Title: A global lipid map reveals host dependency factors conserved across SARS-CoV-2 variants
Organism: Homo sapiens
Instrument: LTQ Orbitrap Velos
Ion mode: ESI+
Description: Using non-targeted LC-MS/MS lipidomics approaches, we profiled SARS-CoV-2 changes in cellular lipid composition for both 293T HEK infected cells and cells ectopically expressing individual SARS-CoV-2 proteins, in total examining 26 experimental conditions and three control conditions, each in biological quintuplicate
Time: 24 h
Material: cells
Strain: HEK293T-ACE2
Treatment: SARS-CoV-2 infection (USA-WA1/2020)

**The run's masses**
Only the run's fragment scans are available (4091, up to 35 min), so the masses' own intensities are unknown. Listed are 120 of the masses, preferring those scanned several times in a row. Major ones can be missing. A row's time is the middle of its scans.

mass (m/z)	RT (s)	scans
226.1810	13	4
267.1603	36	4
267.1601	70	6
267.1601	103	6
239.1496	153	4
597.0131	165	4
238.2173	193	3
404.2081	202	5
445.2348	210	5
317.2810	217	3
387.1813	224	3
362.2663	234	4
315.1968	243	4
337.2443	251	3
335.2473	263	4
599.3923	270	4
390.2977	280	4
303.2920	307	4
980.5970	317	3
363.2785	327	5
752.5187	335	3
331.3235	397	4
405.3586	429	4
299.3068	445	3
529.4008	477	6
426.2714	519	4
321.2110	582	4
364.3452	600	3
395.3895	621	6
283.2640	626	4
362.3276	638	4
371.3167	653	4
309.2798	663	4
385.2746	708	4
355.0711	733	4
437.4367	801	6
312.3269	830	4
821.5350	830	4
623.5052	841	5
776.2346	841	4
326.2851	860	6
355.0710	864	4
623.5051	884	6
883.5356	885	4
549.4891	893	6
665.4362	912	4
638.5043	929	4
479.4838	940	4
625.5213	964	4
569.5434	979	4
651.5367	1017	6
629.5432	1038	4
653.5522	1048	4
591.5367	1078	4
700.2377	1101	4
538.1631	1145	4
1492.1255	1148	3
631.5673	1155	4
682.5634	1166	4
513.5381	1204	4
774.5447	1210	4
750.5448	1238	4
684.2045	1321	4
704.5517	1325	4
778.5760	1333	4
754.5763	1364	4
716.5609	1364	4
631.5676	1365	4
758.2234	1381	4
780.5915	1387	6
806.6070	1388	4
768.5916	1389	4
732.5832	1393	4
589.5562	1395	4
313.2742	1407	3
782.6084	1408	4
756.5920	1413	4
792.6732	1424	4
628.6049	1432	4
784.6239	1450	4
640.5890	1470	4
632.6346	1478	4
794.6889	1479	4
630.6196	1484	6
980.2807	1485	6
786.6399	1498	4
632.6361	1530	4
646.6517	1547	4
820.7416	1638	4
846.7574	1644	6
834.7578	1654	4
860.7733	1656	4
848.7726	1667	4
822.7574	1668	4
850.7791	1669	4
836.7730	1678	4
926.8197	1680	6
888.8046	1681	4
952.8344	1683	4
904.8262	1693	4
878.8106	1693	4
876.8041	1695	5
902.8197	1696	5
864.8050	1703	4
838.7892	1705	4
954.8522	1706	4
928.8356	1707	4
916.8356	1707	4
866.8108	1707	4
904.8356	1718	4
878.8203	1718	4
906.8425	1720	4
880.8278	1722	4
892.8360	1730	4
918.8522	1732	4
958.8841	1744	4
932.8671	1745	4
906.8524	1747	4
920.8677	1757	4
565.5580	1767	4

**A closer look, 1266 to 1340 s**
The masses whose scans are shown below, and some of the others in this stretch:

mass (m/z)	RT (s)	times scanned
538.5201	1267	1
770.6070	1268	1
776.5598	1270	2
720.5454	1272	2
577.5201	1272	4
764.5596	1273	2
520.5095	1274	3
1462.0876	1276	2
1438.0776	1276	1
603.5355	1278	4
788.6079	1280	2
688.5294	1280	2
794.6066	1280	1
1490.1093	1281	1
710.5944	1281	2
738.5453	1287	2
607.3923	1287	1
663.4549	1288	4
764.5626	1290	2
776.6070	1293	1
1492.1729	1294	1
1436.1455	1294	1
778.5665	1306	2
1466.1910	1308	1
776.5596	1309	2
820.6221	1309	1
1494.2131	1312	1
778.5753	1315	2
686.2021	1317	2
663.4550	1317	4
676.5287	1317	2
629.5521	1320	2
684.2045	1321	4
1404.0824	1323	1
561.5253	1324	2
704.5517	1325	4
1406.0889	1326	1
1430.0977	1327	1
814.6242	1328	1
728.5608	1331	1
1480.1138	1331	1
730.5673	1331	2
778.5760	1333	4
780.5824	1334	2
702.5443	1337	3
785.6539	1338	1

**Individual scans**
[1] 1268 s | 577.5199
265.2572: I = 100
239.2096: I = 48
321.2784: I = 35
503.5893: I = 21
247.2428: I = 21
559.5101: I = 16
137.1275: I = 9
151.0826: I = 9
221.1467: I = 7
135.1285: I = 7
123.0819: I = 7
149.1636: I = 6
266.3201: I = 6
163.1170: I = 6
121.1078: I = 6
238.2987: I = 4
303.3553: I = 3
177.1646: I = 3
Tentative composition C37H69O4+. Some main peaks are unassigned, so the spectrum may be mixed.

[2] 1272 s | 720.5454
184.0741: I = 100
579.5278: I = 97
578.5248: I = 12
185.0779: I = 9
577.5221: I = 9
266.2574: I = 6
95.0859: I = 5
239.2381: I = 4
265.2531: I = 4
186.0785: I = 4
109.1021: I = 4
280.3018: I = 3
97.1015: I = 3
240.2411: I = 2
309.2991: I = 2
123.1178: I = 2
Tentative composition C39H77NO8P+. What was isolated is the M+2 isotope of that ion. (p = 0.57)

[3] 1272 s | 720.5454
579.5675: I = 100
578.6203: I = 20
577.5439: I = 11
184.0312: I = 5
Tentative composition C39H77NO8P+. What was isolated is the M+2 isotope of that ion. (p = 0.65)

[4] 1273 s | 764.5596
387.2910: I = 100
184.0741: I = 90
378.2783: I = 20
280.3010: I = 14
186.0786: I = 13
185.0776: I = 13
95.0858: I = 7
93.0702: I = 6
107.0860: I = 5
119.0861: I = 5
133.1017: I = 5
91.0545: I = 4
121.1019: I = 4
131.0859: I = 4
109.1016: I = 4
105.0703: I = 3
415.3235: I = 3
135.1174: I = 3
Lipid: PC O-36:6 (C44H78NO7P, [M+H]+).
Assigned peaks: 91.0545 C7H7+; 93.0702 C7H9+; 95.0858 C7H11+; 107.0860 C8H11+; 119.0861 C9H11+; 121.1019 C9H13+; 133.1017 C10H13+; 184.0741 C5H15NO4P+; 280.3010 C19H38N+; 378.2783 C19H41NO4P+; 387.2910 C25H39O3+

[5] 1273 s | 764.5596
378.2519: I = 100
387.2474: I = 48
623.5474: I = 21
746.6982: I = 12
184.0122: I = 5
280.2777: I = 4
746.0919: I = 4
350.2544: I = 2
Tentative composition C44H79NO7P+. This scan alone may not settle the call.

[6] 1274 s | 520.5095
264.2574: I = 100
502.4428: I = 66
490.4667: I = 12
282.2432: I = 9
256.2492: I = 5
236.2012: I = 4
The ion is C34H66NO2+. This scan alone may not settle the call. Some main peaks are unassigned, so the spectrum may be mixed.

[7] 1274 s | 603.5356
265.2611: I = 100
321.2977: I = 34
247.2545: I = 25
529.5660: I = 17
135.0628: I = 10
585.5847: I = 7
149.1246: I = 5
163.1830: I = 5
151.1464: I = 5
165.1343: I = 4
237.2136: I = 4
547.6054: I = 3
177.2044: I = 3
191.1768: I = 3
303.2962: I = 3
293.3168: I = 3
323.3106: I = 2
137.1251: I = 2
Tentative composition C39H71O4+. Some main peaks are unassigned, so the spectrum may be mixed.

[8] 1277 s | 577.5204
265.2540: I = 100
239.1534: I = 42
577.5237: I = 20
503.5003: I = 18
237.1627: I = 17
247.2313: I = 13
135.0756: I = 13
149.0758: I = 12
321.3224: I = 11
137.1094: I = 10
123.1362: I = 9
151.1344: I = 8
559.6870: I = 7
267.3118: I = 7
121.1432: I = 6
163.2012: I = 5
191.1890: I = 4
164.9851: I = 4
Tentative composition C37H69O4+.

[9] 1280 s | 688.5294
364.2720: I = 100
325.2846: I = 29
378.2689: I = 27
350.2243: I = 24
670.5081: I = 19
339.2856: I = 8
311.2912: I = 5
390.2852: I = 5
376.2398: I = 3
Tentative composition C38H75NO7P+. This scan alone may not settle the call.

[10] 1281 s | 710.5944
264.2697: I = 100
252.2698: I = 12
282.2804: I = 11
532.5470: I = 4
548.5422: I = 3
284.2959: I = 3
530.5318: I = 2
Likely formula C42H81NO8 ([M+H-H2O]+, ion C42H80NO7+). (p = 0.99). Class: Sphingolipids.
Assigned peaks: 252.2698 C17H34N+; 264.2697 C18H34N+; 282.2804 C18H36NO+; 532.5470 C36H70NO+

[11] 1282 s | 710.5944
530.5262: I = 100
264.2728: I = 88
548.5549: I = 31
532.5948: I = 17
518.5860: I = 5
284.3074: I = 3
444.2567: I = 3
Tentative composition C42H80NO7+. This scan alone may not settle the call.

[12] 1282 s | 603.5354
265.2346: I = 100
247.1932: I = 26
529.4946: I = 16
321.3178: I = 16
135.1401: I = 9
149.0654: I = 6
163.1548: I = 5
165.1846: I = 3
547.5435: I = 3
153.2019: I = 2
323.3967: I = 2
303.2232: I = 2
The ion is C39H71O4+. This scan alone may not settle the call. Some main peaks are unassigned, so the spectrum may be mixed.

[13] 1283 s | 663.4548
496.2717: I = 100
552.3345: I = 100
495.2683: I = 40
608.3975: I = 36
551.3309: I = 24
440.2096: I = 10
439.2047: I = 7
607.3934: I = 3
Likely Tris(2,4-di-tert-butylphenyl)phosphate, CC(C)(C)c1ccc(OP(=O)(Oc2ccc(C(C)(C)C)cc2C(C)(C)C)Oc2ccc(C(C)(C)C)cc2C(C)(C)C)c(C(C)(C)C)c1 (C42H63O4P, [M+H]+).

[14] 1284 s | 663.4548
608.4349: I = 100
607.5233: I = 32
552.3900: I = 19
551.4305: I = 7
The ion is C42H64O4P+. This scan alone may not settle the call.

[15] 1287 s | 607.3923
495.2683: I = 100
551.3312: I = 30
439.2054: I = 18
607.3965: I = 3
Likely formula C38H55O4P ([M+H]+, ion C38H56O4P+). (p = 0.88).
Chance of each structure for C38H55O4P [M+H]+: CC(C)(C)c1ccc(OP(=O)(Oc2ccc(C(C)(C)C)cc2C(C)(C)C)Oc2ccc(C(C)(C)C)cc2C(C)(C)C)cc1 (in silico): 0.16; (2-tert-butylphenyl) bis(2,4-ditert-butylphenyl) phosphate, CC(C)(C)c1ccc(OP(=O)(Oc2ccccc2C(C)(C)C)Oc2ccc(C(C)(C)C)cc2C(C)(C)C)c(C(C)(C)C)c1: 0.04; none of these: 0.80
Assigned peaks: 439.2054 C26H32O4P+; 495.2683 C30H40O4P+; 551.3312 C34H48O4P+; 607.3965 C38H56O4P+ (precursor)

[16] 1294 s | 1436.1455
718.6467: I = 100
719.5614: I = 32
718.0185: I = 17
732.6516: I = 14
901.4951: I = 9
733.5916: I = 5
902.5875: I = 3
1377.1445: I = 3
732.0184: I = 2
Tentative composition C80H161N2O14P2+. This ion alone may not settle the call. Some main peaks are unassigned, so the spectrum may be mixed.

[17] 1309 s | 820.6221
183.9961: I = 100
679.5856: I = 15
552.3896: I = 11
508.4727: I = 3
Likely the lipid PC O-40:6 (C48H86NO7P, [M+H]+). This scan alone may not settle the call. (p = 0.72)

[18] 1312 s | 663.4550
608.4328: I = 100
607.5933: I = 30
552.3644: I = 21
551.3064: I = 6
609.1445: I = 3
The ion is C42H64O4P+. This scan alone may not settle the call.

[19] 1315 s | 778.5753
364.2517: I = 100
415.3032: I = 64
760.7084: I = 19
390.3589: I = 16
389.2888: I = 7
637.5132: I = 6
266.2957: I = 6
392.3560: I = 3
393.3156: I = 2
Tentative composition C45H81NO7P+. This scan alone may not settle the call.

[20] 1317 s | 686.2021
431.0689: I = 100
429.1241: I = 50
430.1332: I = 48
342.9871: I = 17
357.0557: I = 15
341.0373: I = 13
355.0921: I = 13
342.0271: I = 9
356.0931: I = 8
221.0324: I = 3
Reads as siloxane background ion. This scan alone may not settle the call. (p = 0.93)

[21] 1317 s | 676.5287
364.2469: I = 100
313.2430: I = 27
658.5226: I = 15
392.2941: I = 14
The ion is C37H75NO7P+. This scan alone may not settle the call.

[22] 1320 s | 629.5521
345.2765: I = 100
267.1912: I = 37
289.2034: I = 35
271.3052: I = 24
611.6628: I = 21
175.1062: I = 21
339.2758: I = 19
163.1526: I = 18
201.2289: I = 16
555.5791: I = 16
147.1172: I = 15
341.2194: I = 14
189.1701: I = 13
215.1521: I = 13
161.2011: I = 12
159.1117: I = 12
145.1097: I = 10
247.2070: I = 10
Tentative composition C41H73O4+. Some main peaks are unassigned, so the spectrum may be mixed.

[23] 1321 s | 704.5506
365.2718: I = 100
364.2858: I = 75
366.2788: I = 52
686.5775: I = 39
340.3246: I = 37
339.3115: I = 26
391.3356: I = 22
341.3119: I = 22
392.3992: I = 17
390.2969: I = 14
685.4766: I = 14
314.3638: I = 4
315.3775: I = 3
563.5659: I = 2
Tentative composition C39H77NO7P+. What was isolated is the M+2 isotope of that ion. (p = 0.71)

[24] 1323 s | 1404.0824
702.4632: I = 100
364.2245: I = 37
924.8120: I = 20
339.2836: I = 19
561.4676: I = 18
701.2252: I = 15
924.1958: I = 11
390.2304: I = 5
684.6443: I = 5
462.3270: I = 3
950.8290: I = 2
Tentative composition C78H153N2O14P2+. This ion alone may not settle the call. Some main peaks are unassigned, so the spectrum may be mixed.

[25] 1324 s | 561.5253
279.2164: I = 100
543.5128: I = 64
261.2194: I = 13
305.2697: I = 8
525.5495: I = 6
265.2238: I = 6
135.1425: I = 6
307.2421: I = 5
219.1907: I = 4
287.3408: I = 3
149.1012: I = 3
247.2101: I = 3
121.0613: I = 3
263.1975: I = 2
Tentative composition C37H69O3+. This scan alone may not settle the call. Some main peaks are unassigned, so the spectrum may be mixed.

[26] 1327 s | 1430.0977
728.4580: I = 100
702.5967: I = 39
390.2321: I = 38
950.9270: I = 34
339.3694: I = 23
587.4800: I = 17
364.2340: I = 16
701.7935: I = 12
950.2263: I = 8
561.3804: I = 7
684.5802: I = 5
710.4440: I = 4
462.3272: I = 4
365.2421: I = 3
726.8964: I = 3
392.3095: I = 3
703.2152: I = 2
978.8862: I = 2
The ion is C78H156N2NaO14P2+. This ion alone may not settle the call. Some main peaks are unassigned, so the spectrum may be mixed.

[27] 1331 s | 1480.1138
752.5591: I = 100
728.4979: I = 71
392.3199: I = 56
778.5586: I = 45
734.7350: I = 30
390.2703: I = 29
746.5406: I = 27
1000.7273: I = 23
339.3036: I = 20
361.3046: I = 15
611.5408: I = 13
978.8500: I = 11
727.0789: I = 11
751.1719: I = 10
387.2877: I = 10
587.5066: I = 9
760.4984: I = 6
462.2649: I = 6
Tentative composition C84H157N2O14P2+. This ion alone may not settle the call. Some main peaks are unassigned, so the spectrum may be mixed.

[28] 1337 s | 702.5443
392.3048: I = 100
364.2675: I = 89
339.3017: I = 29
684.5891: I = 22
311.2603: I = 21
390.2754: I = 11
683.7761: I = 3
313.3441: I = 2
Tentative composition C39H77NO7P+. This scan alone may not settle the call.

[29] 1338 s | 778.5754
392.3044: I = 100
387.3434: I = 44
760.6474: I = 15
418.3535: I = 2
The ion is C45H81NO7P+. This scan alone may not settle the call.

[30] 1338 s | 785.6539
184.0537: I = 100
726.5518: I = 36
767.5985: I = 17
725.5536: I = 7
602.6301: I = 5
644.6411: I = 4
Likely formula C45H89N2O6P ([M+H]+, ion C45H90N2O6P+). This scan alone may not settle the call. (p = 0.84)

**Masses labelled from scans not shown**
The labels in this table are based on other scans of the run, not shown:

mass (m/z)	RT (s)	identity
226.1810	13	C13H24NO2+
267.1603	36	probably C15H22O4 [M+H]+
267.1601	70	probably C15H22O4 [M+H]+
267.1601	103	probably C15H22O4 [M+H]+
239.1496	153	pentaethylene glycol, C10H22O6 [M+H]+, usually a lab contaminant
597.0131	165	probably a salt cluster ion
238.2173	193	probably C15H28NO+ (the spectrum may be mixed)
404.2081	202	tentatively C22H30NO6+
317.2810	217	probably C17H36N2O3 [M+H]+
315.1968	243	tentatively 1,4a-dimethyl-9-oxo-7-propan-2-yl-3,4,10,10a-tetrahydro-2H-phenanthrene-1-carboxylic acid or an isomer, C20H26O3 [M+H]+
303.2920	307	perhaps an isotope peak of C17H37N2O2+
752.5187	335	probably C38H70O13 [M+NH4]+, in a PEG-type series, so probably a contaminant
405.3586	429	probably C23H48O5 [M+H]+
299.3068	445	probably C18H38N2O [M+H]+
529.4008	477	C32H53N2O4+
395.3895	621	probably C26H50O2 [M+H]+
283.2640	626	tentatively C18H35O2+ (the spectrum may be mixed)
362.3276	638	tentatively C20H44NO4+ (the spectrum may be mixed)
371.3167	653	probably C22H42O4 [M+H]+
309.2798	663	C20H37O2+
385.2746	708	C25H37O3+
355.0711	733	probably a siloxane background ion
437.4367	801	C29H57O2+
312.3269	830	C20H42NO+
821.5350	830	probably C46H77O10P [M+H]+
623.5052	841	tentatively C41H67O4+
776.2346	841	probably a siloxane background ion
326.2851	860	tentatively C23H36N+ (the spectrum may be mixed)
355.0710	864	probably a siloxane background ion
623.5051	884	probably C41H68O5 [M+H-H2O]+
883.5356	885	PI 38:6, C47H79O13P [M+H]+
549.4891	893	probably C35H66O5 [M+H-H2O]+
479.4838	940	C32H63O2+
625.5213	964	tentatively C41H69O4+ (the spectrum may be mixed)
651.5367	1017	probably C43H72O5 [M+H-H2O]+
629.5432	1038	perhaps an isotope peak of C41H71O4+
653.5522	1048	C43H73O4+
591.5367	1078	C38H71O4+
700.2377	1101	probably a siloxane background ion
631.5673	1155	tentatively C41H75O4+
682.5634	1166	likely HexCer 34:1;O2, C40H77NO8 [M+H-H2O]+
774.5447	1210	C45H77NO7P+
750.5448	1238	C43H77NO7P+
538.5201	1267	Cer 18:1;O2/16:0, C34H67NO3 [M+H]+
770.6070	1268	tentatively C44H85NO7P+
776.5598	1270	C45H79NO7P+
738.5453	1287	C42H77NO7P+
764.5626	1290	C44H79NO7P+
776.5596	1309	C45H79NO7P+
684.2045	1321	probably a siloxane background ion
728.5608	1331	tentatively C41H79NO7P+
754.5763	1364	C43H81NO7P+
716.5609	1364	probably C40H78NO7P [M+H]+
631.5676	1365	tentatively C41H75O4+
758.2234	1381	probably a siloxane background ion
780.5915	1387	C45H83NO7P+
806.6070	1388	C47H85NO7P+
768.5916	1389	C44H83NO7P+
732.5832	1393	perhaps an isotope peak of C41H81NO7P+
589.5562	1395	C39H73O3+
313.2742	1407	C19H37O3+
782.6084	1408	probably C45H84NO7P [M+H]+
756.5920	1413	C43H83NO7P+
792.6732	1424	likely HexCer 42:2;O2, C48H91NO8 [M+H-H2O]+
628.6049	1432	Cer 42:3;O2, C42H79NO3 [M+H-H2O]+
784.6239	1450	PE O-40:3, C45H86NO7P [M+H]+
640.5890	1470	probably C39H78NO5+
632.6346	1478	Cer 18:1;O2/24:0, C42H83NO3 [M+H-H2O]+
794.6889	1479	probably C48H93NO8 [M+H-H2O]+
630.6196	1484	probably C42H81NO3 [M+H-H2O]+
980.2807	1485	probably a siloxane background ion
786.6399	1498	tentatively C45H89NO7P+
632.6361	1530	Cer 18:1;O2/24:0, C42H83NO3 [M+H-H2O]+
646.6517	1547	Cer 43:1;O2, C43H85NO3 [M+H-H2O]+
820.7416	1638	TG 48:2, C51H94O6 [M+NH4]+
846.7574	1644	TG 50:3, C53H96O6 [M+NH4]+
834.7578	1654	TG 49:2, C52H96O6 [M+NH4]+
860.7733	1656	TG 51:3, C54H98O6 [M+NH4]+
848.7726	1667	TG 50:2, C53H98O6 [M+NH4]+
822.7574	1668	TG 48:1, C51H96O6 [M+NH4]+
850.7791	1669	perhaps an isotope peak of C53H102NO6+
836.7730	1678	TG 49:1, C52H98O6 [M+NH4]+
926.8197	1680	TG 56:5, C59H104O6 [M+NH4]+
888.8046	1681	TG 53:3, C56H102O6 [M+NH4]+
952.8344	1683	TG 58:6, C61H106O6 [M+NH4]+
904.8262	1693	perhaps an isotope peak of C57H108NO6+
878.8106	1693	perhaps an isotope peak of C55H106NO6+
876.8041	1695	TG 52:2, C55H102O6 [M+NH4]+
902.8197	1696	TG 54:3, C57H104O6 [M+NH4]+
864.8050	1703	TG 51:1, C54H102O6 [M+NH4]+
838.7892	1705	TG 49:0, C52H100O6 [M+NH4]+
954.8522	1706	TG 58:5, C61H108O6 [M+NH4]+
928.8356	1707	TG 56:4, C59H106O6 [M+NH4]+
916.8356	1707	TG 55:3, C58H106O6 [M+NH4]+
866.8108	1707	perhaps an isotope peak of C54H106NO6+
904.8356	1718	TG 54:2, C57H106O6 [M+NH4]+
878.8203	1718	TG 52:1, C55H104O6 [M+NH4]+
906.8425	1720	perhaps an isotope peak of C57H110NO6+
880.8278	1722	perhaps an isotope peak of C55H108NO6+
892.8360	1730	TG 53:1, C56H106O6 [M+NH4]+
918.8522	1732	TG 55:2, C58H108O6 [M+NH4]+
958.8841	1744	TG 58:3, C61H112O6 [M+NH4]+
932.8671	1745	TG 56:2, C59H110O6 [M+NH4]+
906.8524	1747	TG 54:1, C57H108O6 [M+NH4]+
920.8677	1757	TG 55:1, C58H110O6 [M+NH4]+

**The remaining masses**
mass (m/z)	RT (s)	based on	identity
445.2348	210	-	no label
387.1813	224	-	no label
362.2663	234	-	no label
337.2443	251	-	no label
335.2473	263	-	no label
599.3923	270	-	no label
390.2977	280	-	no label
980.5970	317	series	likely a PEG-type polymer or detergent, one of a series 44.026 Da apart in neutral mass
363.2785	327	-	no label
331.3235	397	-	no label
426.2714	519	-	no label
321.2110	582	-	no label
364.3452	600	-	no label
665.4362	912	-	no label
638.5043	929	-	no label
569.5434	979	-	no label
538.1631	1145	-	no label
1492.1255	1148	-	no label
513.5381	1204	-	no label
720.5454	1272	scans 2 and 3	perhaps an isotope peak of C39H77NO8P+
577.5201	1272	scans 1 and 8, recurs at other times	tentatively C37H69O4+ (the spectrum may be mixed) (perhaps background, or a peak's tail)
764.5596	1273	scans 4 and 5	PC O-36:6, C44H78NO7P [M+H]+
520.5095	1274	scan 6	probably C34H66NO2+ (the spectrum may be mixed)
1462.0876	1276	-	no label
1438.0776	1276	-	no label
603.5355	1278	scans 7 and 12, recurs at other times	tentatively C39H71O4+ (the spectrum may be mixed) (perhaps background, or a peak's tail)
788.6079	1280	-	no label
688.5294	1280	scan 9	tentatively C38H75NO7P+
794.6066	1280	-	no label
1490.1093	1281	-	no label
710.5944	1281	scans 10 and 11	probably C42H81NO8 [M+H-H2O]+
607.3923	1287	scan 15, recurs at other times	probably C38H55O4P [M+H]+ (perhaps background, or a peak's tail)
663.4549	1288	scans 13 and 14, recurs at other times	likely Tris(2,4-di-tert-butylphenyl)phosphate, C42H63O4P [M+H]+, usually a lab contaminant (perhaps background, or a peak's tail)
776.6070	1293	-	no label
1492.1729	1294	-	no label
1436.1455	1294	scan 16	tentatively C80H161N2O14P2+ (the spectrum may be mixed)
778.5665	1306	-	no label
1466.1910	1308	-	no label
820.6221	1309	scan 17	likely PC O-40:6, C48H86NO7P [M+H]+
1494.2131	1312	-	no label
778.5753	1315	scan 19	tentatively C45H81NO7P+
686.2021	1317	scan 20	probably a siloxane background ion
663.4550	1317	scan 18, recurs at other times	probably C42H64O4P+ (perhaps background, or a peak's tail)
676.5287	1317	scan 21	probably C37H75NO7P+
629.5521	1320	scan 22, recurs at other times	tentatively C41H73O4+ (the spectrum may be mixed) (perhaps background, or a peak's tail)
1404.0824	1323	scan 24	tentatively C78H153N2O14P2+ (the spectrum may be mixed)
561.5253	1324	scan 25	tentatively C37H69O3+ (the spectrum may be mixed)
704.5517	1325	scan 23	perhaps an isotope peak of C39H77NO7P+
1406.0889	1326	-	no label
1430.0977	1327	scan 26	probably C78H156N2NaO14P2+ (the spectrum may be mixed)
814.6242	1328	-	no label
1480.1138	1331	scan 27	tentatively C84H157N2O14P2+ (the spectrum may be mixed)
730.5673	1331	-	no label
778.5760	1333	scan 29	probably C45H81NO7P+
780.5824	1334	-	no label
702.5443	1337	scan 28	tentatively C39H77NO7P+
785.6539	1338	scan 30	probably C45H89N2O6P [M+H]+
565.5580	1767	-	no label